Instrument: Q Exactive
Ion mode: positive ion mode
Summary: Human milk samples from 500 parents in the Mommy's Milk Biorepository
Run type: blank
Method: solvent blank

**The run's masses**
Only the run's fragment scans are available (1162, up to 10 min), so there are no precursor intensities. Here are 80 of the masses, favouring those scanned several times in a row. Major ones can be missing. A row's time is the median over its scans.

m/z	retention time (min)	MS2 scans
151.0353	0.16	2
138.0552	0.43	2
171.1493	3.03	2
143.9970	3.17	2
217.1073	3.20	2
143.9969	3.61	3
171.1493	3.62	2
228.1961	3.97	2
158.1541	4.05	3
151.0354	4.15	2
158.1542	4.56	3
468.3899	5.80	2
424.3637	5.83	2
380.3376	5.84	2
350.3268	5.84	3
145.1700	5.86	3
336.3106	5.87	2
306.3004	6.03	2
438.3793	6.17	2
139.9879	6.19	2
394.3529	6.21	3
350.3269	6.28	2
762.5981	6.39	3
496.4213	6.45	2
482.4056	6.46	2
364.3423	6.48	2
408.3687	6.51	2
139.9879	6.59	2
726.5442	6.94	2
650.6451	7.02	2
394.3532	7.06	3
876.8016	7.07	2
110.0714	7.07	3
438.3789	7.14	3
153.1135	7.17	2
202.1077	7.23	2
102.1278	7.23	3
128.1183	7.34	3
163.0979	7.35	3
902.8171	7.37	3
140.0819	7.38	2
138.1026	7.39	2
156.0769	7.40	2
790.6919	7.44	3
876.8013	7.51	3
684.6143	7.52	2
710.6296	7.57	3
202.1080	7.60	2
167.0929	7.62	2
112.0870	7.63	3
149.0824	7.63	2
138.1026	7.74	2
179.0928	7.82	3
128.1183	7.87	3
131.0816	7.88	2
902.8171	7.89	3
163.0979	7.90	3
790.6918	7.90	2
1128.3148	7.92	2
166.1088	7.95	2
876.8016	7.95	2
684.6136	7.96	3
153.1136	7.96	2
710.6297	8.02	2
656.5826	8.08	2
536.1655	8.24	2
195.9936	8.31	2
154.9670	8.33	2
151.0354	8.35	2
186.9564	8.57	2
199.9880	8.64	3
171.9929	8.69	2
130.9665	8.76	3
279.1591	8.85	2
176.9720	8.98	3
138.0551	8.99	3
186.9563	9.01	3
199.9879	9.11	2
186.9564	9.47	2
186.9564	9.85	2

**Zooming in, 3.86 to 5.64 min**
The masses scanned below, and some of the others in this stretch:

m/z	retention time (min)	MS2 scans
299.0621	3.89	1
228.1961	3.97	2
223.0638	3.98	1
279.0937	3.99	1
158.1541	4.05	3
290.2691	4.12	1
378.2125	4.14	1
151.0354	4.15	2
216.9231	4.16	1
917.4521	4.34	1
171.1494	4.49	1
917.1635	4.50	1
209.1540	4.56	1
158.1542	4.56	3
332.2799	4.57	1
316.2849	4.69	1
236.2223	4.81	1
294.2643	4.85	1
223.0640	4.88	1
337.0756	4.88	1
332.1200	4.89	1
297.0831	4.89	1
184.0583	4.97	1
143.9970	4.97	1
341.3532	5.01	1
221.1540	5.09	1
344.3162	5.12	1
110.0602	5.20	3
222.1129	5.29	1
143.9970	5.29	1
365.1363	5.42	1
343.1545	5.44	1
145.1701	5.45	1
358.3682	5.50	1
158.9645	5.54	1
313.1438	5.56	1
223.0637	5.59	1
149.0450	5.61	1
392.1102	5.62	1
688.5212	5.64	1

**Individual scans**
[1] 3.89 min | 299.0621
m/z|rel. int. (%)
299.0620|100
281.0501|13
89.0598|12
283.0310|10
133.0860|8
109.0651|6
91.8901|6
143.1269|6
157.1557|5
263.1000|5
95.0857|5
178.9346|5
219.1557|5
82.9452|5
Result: Ion formula probably C12H16N2O3PS+. A better scan would help confirm this.

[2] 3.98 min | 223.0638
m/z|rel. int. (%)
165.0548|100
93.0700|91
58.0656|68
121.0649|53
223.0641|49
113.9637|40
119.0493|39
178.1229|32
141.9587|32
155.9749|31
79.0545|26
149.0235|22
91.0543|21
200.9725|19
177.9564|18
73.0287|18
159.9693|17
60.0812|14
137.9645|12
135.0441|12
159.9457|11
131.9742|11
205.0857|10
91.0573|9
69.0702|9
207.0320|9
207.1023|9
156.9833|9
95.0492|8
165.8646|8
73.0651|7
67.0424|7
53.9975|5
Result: Low-mass fragments fit 121.0649 C8H9O+, 95.0492 C6H7O+, 93.0700 C7H9+, 91.0543 C7H7+, 79.0545 C6H7+, 73.0651 C4H9O+, 73.0287 C3H5O2+, 69.0702 C5H9+, 58.0656 C3H8N+.

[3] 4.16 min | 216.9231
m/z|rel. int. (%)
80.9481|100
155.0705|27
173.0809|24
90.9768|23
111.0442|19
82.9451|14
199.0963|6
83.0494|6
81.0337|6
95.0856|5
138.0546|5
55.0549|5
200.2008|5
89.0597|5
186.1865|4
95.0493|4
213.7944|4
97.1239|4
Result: Reads as salt cluster ion (C2H2O4ClNa4+).

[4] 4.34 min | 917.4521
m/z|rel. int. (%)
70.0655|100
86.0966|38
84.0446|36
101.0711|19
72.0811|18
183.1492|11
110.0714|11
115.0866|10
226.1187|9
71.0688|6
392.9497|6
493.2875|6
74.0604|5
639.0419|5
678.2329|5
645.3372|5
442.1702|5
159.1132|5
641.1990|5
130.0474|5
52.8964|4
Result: Low-mass fragments fit 115.0866 C5H11N2O+, 110.0714 C5H8N3+, 101.0711 C4H9N2O+, 86.0966 C5H12N+, 84.0446 C4H6NO+, 74.0604 C3H8NO+, 72.0811 C4H10N+, 70.0655 C4H8N+.

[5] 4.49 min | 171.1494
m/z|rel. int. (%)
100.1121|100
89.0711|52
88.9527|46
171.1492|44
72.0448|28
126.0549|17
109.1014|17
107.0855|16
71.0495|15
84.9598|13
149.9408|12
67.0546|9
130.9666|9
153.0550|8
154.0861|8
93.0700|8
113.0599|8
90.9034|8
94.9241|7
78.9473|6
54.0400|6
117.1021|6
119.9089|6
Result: Likely formula C9H18N2O ([M+H]+, ion C9H19N2O+).
Peak formulas, by exact mass: 67.0546: C5H7+; 71.0495: C4H7O+; 72.0448: C3H6NO+ (loss of C6H13N); 89.0711: C3H9N2O+ (loss of C6H10); 93.0700: C7H9+; 100.1121: C6H14N+ (loss of C3H5NO); 107.0855: C8H11+; 109.1014: C8H13+ (loss of CH6N2O); 117.1021: C5H13N2O+ (loss of C4H6); 171.1492: precursor

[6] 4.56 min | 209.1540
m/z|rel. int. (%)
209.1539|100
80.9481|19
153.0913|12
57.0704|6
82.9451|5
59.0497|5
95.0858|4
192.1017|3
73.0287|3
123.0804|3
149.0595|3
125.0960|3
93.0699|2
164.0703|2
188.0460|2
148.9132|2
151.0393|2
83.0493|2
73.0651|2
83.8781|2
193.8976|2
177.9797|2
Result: Ion formula probably C13H21O2+.

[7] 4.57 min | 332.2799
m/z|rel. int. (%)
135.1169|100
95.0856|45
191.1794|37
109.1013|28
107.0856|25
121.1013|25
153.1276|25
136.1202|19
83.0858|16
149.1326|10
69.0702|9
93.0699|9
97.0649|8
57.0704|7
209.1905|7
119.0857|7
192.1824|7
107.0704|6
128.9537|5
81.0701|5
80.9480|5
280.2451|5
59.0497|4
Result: Likely formula C18H34O4 ([M+NH4]+, ion C18H38NO4+).
Chance of each structure for C18H34O4 [M+NH4]+: CC(C)CC(C)(C#CC(C)(CC(C)C)OCCO)OCCO, p=0.29; other, p=0.71
Peak formulas, by exact mass: 57.0704: C4H9+; 59.0497: C3H7O+; 69.0702: C5H9+; 81.0701: C6H9+; 83.0858: C6H11+; 93.0699: C7H9+; 95.0856: C7H11+; 97.0649: C6H9O+; 107.0704: C4H11O3+; 107.0856: C8H11+; 109.1013: C8H13+; 119.0857: C9H11+; 121.1013: C9H13+; 135.1169: C10H15+; 149.1326: C11H17+; 153.1276: C10H17O+

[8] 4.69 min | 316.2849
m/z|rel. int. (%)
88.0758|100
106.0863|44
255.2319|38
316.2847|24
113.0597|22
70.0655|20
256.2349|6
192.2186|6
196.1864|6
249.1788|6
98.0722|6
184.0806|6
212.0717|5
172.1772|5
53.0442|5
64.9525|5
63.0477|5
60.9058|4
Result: Tentatively N,N-bis(2-hydroxyethyl)tetradecanamide, CCCCCCCCCCCCCC(=O)N(CCO)CCO or a related isomer (C18H37NO3, [M+H]+).
Peak formulas, by exact mass: 70.0655: C4H8N+; 88.0758: C4H10NO+; 106.0863: C4H12NO2+; 113.0597: C6H9O2+; 255.2319: C16H31O2+ (loss of C2H7NO); 316.2847: precursor

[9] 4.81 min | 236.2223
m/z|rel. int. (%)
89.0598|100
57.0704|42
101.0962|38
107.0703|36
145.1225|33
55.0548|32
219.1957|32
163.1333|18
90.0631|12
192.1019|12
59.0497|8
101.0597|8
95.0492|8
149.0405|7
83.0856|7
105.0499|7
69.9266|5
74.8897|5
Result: Likely 1-[2-(2-butoxyethoxy)ethoxy]butane, CCCCOCCOCCOCCCC (C12H26O3, [M+NH4]+).
Chance of each structure for C12H26O3 [M+NH4]+: 1-[2-(2-butoxyethoxy)ethoxy]butane, CCCCOCCOCCOCCCC, p=0.75; other, p=0.25
Peak formulas, by exact mass: 55.0548: C4H7+; 57.0704: C4H9+ (*CCCC); 59.0497: C3H7O+; 83.0856: C6H11+; 101.0597: C5H9O2+; 101.0962: C6H13O+ (*CCOCCCC); 107.0703: C4H11O3+; 163.1333: C8H19O3+ (*OCCOCCOCCCC); 219.1957: C12H27O3+ (loss of NH3)

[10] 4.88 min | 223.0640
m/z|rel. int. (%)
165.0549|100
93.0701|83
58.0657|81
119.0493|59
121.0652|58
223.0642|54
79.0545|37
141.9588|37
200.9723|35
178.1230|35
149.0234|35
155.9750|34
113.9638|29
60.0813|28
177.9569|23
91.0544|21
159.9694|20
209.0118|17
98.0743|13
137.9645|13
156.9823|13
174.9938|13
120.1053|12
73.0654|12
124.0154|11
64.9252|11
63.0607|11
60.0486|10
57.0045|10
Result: Low-mass fragments fit 121.0652 C8H9O+, 93.0701 C7H9+, 91.0544 C7H7+, 79.0545 C6H7+, 73.0654 C4H9O+, 58.0657 C3H8N+.

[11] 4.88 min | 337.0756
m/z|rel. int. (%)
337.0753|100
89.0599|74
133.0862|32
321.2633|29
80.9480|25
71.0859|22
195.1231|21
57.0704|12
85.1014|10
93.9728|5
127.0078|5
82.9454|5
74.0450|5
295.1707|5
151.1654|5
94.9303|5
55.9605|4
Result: Low-mass fragments fit 133.0862 C6H13O3+, 89.0599 C4H9O2+, 85.1014 C6H13+, 71.0859 C5H11+, 57.0704 C4H9+.

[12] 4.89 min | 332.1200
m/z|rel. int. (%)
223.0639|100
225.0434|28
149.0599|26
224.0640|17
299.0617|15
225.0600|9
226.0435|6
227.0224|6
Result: Reads as siloxane background ion.

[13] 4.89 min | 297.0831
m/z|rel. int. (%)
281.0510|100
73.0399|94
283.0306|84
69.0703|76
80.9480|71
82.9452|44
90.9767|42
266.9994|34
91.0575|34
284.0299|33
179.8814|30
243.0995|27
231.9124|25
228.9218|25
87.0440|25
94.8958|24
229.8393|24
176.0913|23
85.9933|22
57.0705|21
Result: Low-mass fragments fit 87.0440 C4H7O2+, 73.0399 C2H5N2O+, 69.0703 C5H9+, 57.0705 C4H9+.

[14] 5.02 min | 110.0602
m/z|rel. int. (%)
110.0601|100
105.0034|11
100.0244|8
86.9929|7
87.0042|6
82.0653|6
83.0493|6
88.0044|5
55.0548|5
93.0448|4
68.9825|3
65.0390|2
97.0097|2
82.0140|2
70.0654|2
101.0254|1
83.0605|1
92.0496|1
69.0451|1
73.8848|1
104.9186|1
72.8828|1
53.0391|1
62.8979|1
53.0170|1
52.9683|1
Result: Ion formula probably C6H8NO+. A better scan would help confirm this.

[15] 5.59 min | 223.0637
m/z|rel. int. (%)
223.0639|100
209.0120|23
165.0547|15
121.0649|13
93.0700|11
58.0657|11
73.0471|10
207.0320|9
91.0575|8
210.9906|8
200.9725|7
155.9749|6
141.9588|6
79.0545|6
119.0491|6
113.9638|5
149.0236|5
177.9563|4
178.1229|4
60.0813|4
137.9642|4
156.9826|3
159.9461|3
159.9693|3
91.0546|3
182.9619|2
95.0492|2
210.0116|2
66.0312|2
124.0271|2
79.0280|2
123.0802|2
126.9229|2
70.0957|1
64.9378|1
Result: Low-mass fragments fit 121.0649 C8H9O+, 95.0492 C6H7O+, 93.0700 C7H9+, 91.0546 C7H7+, 79.0545 C6H7+, 58.0657 C3H8N+.

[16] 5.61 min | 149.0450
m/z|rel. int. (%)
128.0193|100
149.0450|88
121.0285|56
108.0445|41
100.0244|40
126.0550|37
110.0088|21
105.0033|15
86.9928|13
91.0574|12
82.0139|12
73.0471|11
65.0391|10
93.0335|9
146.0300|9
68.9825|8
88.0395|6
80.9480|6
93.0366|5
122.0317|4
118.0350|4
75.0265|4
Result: Low-mass fragments fit 126.0550 C6H8NO2+, 88.0395 C3H6NO2+.

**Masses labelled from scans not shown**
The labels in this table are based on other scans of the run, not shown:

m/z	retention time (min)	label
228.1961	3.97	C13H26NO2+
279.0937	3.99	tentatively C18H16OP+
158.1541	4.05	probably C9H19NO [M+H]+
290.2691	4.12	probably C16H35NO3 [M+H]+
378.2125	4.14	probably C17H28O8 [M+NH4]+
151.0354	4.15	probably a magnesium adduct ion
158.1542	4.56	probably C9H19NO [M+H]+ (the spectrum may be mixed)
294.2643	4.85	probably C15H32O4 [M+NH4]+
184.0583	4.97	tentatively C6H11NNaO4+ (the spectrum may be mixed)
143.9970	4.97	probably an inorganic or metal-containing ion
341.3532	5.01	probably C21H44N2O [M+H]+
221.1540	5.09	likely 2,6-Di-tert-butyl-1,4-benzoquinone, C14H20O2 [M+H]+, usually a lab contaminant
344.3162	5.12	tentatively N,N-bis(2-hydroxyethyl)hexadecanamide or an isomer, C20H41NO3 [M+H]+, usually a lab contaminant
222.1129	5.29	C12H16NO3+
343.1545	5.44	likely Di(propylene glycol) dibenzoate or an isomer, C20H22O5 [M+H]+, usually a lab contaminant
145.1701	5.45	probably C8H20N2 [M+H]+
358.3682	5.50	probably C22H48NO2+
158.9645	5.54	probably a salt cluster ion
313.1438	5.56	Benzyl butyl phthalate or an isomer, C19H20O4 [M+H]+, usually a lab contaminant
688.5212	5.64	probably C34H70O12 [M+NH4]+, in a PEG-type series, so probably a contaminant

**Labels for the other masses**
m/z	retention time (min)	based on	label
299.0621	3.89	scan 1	tentatively C12H16N2O3PS+
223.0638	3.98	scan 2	no label
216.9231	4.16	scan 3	probably a salt cluster ion
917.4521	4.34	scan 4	no label
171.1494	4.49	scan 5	probably C9H18N2O [M+H]+
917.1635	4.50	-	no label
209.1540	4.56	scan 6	tentatively C13H21O2+
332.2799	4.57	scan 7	probably C18H34O4 [M+NH4]+
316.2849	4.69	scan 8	tentatively N,N-bis(2-hydroxyethyl)tetradecanamide or an isomer, C18H37NO3 [M+H]+, usually a lab contaminant
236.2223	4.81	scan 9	likely 1-[2-(2-butoxyethoxy)ethoxy]butane, C12H26O3 [M+NH4]+, usually a lab contaminant
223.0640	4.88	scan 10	no label
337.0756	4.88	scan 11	no label
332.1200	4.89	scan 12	probably a siloxane background ion
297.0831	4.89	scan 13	no label
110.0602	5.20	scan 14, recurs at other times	tentatively C6H8NO+ (perhaps background, or a peak's tail)
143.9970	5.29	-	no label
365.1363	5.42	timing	probably [M+Na]+ of the molecule that gives 343.1545 (likely Di(propylene glycol) dibenzoate or an isomer), usually a lab contaminant
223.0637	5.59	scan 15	no label
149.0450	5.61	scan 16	no label
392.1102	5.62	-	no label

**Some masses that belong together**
- At 5.44 min, 2 masses probably come from one molecule, likely Di(propylene glycol) dibenzoate or an isomer (C20H22O5), usually a lab contaminant: 343.1545 [M+H]+ and 365.1363 [M+Na]+.